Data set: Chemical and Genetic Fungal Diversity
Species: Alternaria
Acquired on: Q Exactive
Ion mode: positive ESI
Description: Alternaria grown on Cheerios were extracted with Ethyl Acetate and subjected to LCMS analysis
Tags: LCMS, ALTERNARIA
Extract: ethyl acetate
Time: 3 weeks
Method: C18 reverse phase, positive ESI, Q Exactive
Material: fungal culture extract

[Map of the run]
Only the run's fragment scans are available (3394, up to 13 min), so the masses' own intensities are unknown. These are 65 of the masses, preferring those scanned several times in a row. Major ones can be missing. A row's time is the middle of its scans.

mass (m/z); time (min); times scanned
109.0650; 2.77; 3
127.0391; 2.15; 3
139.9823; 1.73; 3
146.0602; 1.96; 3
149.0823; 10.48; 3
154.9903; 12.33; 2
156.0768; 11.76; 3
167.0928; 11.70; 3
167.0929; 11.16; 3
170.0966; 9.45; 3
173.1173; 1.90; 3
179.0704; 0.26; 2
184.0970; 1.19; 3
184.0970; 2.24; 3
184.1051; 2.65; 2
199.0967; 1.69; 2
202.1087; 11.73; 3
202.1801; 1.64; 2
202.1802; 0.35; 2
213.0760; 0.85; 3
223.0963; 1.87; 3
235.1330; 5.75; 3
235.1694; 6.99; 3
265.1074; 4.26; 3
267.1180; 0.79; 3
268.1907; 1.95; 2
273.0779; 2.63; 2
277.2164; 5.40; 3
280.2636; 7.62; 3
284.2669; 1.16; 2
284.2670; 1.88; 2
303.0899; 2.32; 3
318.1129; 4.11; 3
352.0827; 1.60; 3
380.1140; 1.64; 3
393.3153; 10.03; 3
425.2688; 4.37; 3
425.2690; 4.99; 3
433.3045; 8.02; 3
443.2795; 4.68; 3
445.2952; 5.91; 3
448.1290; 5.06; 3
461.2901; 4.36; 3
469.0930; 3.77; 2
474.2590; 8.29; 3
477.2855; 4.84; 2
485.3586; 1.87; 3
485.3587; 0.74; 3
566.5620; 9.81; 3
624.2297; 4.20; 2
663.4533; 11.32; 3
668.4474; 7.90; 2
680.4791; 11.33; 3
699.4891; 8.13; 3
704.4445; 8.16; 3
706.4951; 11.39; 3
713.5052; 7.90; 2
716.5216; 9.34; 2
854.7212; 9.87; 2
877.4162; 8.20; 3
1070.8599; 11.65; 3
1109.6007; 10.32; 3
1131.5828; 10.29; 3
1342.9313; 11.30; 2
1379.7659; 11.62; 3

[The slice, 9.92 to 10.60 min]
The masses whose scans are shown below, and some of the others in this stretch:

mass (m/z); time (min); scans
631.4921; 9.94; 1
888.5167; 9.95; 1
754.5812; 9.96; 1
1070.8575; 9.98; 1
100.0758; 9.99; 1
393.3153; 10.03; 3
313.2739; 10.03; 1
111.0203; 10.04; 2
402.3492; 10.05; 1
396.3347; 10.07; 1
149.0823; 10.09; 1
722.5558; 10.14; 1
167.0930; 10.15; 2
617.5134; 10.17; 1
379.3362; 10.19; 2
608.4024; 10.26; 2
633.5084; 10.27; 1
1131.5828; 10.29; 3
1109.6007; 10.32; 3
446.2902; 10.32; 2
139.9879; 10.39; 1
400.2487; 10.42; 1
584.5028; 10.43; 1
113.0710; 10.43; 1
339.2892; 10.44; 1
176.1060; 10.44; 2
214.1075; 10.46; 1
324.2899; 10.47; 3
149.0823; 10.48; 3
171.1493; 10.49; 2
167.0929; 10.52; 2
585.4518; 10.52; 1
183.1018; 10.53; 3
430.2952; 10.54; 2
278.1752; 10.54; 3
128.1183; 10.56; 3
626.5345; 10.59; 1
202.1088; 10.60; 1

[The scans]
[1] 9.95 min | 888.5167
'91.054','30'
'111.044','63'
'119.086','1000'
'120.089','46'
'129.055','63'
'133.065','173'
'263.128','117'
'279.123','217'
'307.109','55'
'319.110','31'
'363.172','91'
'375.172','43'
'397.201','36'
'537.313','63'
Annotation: Small ions: 129.055 C6H9O3+, 119.086 C9H11+, 111.044 C6H7O2+. No formula scored well. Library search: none.

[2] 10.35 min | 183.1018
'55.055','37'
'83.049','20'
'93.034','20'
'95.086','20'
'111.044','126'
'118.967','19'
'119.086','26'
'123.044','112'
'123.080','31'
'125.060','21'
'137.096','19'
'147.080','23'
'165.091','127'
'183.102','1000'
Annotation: Composition C10H15O3+; not identified further.
Fragment ions: 183.102 C10H15O3+ precursor; 165.091 C10H13O2+ (H2O lost); 147.080 C10H11O+ (2 H2O lost); 137.096 C9H13O+ (CH2O2 lost); 125.060 C7H9O2+ (C3H6O lost); 123.080 C8H11O+ (C2H4O2 lost); 123.044 C7H7O2+ (C3H8O lost); 119.086 C9H11+ (CH2O2 + H2O lost); 111.044 C6H7O2+ (C4H8O lost); 95.086 C7H11+ (C3H4O3 lost); 93.034 C6H5O+ (C4H10O2 lost); 83.049 C5H7O+; 55.055 C4H7+

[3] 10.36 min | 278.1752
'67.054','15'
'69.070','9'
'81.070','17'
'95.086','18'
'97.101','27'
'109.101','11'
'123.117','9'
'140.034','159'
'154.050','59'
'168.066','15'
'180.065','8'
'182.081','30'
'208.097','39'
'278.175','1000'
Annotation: Likely formula C16H23NO3 ([M+H]+, ion C16H24NO3+).
Possible structures for C16H23NO3 [M+H]+ (probability): Cordypyridone B, C=CC1(C)CC(C)CC(C)C1c1c(O)ccn(O)c1=O (33%); CC1CC(C)C2c3c(ccn(O)c3=O)OC(C)C2(C)C1 (16%); C=CCC1CC(C)CC(C)C1c1c(O)ccn(O)c1=O (12%); Hypocrellutin A, CC1CC(C)C2c3c(ccn(O)c3=O)OC(C)(C1)C2C (10%); none of these (29%)
Fragment ions: 278.175 C16H24NO3+ precursor; 208.097 C11H14NO3+ (C5H10 lost); 182.081 C9H12NO3+ (C7H12 lost); 180.065 C9H10NO3+ (C7H14 lost); 168.066 C8H10NO3+; 154.050 C7H8NO3+; 140.034 C6H6NO3+; 123.117 C9H15+; 109.101 C8H13+; 97.101 C7H13+; 95.086 C7H11+; 81.070 C6H9+; 69.070 C5H9+; 67.054 C5H7+

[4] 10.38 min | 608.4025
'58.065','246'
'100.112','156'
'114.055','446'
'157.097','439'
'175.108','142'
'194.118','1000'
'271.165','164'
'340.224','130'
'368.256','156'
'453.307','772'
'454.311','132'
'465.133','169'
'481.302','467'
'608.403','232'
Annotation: Likely formula C31H53N5O7 ([M+H]+, ion C31H54N5O7+). Likely class: Peptidomimetics.
Possible structures for C31H53N5O7 [M+H]+ (probability): CCC(C)C1NC(=O)C2CCCN2C(=O)C(C(C)CC)OC(=O)CCNC(=O)C(C)N(C)C(=O)C(C(C)CC)N(C)C1=O (7%); CCC(C)C1N=C(O)C2CCCN2C(=O)C(CC(C)C)OC(=O)CCN=C(O)C(C)N(C)C(=O)C(C(C)CC)N(C)C1=O (6%); none of these (87%)
Fragment ions: 608.403 C31H54N5O7+ precursor; 481.302 C24H41N4O6+; 453.307 C23H41N4O5+; 340.224 C17H30N3O4+; 271.165 C13H23N2O4+; 194.118 C11H16NO2+; 175.108 C7H15N2O3+; 157.097 C7H13N2O2+; 114.055 C5H8NO2+; 100.112 C6H14N+; 58.065 C3H8N+

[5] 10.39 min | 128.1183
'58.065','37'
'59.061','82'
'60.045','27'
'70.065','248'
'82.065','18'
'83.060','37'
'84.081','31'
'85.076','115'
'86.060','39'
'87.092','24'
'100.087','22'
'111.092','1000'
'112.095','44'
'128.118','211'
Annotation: Composition C6H14N3+; not identified further.
Possible structures for C6H13N3 [M+H]+ (probability): 2-(2-methyl-4,5-dihydroimidazol-1-yl)ethanamine, CC1=NCCN1CCN (10%); none of these (90%)
Fragment ions: 128.118 C6H14N3+ precursor; 111.092 C6H11N2+ (NH3 lost); 85.076 C4H9N2+ (C2H5N lost); 70.065 C4H8N+ (C2H6N2 lost); 59.061 C2H7N2+ (C4H7N lost)

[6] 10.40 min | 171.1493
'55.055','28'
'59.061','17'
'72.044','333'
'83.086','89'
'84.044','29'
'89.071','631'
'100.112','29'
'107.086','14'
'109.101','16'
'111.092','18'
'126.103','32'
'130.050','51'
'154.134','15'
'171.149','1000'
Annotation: Likely formula C9H18N2O ([M+H]+, ion C9H19N2O+).
Possible structures for C9H18N2O [M+H]+ (probability): 3-Cyclohexyl-1,1-dimethylurea, CN(C)C(=O)NC1CCCCC1 (14%); none of these (86%)
Fragment ions: 171.149 C9H19N2O+ precursor; 100.112 C6H14N+ (C3H5NO lost); 89.071 C3H9N2O+ (C6H10 lost); 84.044 C4H6NO+ (C5H13N lost); 83.086 C6H11+ (C3H8N2O lost); 72.044 C3H6NO+ (C6H13N lost); 55.055 C4H7+

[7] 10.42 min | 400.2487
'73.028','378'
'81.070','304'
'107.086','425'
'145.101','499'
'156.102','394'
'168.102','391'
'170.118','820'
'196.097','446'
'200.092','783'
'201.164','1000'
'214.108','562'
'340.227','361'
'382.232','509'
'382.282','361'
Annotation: Likely formula C24H33NO4 ([M+H]+, ion C24H34NO4+).
Possible structures for C24H33NO4 [M+H]+ (probability): CC=CC=CC1C=CC2CC(C)CCC2C1(C)C(=O)C1C(=O)NC(C(C)O)C1=O (17%); CC=CC=CC1C=CC2CC(C)CCC2C1(C)C(=O)C1=C(O)C(CO)N(C)C1=O (in silico) (7%); none of these (76%)
Fragment ions: 340.227 C22H30NO2+ (C2H4O2 lost); 214.108 C10H16NO4+; 201.164 C15H21+; 200.092 C9H14NO4+; 196.097 C10H14NO3+; 170.118 C9H16NO2+; 168.102 C9H14NO2+; 156.102 C8H14NO2+; 145.101 C11H13+; 107.086 C8H11+; 81.070 C6H9+; 73.028 C3H5O2+

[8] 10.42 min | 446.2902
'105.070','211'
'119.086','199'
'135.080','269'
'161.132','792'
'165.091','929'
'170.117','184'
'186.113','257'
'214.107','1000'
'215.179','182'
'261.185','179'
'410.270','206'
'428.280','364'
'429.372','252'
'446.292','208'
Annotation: Composition C26H40NO5+; not identified further.
Fragment ions: 446.292 C26H40NO5+ precursor; 428.280 C26H38NO4+ (H2O lost); 410.270 C26H36NO3+ (2 H2O lost); 261.185 C17H25O2+; 215.179 C16H23+; 214.107 C10H16NO4+; 186.113 C9H16NO3+; 170.117 C9H16NO2+; 165.091 C10H13O2+; 161.132 C12H17+; 135.080 C9H11O+; 119.086 C9H11+; 105.070 C8H9+

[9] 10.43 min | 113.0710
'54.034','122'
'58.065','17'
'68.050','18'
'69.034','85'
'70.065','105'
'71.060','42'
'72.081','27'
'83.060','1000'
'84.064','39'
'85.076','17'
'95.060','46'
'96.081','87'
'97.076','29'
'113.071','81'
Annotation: Composition C5H9N2O+; not identified further.
Fragment ions: 113.071 C5H9N2O+ precursor; 95.060 C5H7N2+ (H2O lost); 83.060 C4H7N2+ (CH2O lost); 71.060 C3H7N2+ (C2H2O lost); 70.065 C4H8N+ (HNCO lost); 69.034 C4H5O+ (CH4N2 lost); 54.034 C3H4N+ (C2H5NO lost)

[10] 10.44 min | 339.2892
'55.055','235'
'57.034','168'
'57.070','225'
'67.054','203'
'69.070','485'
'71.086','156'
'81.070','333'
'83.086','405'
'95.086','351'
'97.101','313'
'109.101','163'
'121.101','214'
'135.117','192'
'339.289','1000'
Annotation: Composition C21H39O3+; not identified further. Likely class: Glycerolipids.
Fragment ions: 339.289 C21H39O3+ precursor; 135.117 C10H15+; 121.101 C9H13+; 109.101 C8H13+; 97.101 C7H13+; 95.086 C7H11+; 83.086 C6H11+; 81.070 C6H9+; 71.086 C5H11+; 69.070 C5H9+; 67.054 C5H7+; 57.070 C4H9+; 57.034 C3H5O+; 55.055 C4H7+

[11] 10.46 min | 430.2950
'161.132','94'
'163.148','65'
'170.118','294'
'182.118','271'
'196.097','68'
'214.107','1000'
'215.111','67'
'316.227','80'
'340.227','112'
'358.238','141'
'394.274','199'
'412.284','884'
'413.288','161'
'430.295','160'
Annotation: Level 2: C26H39NO4 | [M+H]+ | CCC(C)c1c(O)c(C(=O)C2C3C(C)CC(C)CC3C=CC2C2(C)OC2C)c(O)n1C.
Fragment ions: 430.295 C26H40NO4+ precursor; 412.284 C26H38NO3+ (H2O lost); 394.274 C26H36NO2+ (2 H2O lost); 358.238 C22H32NO3+ (piece *C1C=CC2CC(C)CC(C)C2C1C(=O)c1c(O)c(C(C)CC)n(C)c1O); 340.227 C22H30NO2+ (C4H10O2 lost); 316.227 C20H30NO2+; 214.107 C10H16NO4+; 196.097 C10H14NO3+ (piece *C(=O)c1c(O)c(C(C)CC)n(C)c1O); 182.118 C10H16NO2+; 170.118 C9H16NO2+ (piece *c1c(O)c(C(C)CC)n(C)c1O); 163.148 C12H19+; 161.132 C12H17+

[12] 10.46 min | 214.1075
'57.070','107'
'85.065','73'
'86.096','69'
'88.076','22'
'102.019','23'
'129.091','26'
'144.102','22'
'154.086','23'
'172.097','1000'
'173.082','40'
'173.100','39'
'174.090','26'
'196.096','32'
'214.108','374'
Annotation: Composition C10H16NO4+; not identified further.
Fragment ions: 214.108 C10H16NO4+ precursor; 172.097 C8H14NO3+ (C2H2O lost); 86.096 C5H12N+; 85.065 C5H9O+; 57.070 C4H9+

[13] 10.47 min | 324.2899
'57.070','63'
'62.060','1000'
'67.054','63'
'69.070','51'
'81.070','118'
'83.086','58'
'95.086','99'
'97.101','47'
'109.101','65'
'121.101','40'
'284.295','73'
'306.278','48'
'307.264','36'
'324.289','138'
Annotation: Composition C20H38NO2+; not identified further. Likely class: Organonitrogen compounds.
Fragment ions: 324.289 C20H38NO2+ precursor; 306.278 C20H36NO+ (H2O lost); 121.101 C9H13+; 109.101 C8H13+; 97.101 C7H13+; 95.086 C7H11+; 83.086 C6H11+; 81.070 C6H9+; 69.070 C5H9+; 67.054 C5H7+; 62.060 C2H8NO+; 57.070 C4H9+

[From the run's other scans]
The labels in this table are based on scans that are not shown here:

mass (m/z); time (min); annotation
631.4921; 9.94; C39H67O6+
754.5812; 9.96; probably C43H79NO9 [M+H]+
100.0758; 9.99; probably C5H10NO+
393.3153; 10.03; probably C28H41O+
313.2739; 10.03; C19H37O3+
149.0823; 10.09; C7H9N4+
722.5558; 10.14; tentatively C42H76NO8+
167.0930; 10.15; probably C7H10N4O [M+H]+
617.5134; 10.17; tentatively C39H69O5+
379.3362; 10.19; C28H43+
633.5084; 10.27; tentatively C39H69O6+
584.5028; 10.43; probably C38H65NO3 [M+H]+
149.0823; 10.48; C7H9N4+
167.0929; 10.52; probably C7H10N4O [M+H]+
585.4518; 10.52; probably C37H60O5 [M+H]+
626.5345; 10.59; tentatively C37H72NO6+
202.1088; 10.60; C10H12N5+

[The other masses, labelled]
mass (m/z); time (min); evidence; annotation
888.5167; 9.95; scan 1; unknown
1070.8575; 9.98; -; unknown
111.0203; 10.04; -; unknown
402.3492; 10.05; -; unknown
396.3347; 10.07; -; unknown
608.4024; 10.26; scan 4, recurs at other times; probably C31H53N5O7 [M+H]+ (perhaps background, or a peak's tail)
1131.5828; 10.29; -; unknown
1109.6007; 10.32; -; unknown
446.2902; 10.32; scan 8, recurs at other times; C26H40NO5+ (perhaps background, or a peak's tail)
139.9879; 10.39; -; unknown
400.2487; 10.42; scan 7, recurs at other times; probably C24H33NO4 [M+H]+ (perhaps background, or a peak's tail)
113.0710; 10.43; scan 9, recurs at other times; C5H9N2O+ (perhaps background, or a peak's tail)
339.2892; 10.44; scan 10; C21H39O3+
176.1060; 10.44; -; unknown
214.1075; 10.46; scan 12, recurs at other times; C10H16NO4+ (perhaps background, or a peak's tail)
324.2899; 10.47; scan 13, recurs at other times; C20H38NO2+ (perhaps background, or a peak's tail)
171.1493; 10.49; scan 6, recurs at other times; probably C9H18N2O [M+H]+ (perhaps background, or a peak's tail)
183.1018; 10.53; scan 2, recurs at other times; C10H15O3+ (perhaps background, or a peak's tail)
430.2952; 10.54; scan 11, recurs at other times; putatively CCC(C)c1c(O)c(C(=O)C2C3C(C)CC(C)CC3C=CC2C2(C)OC2C)c(O)n1C, C26H39NO4 [M+H]+ (perhaps background, or a peak's tail)
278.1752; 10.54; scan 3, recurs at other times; probably C16H23NO3 [M+H]+ (perhaps background, or a peak's tail)
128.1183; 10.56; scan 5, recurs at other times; C6H14N3+ (perhaps background, or a peak's tail)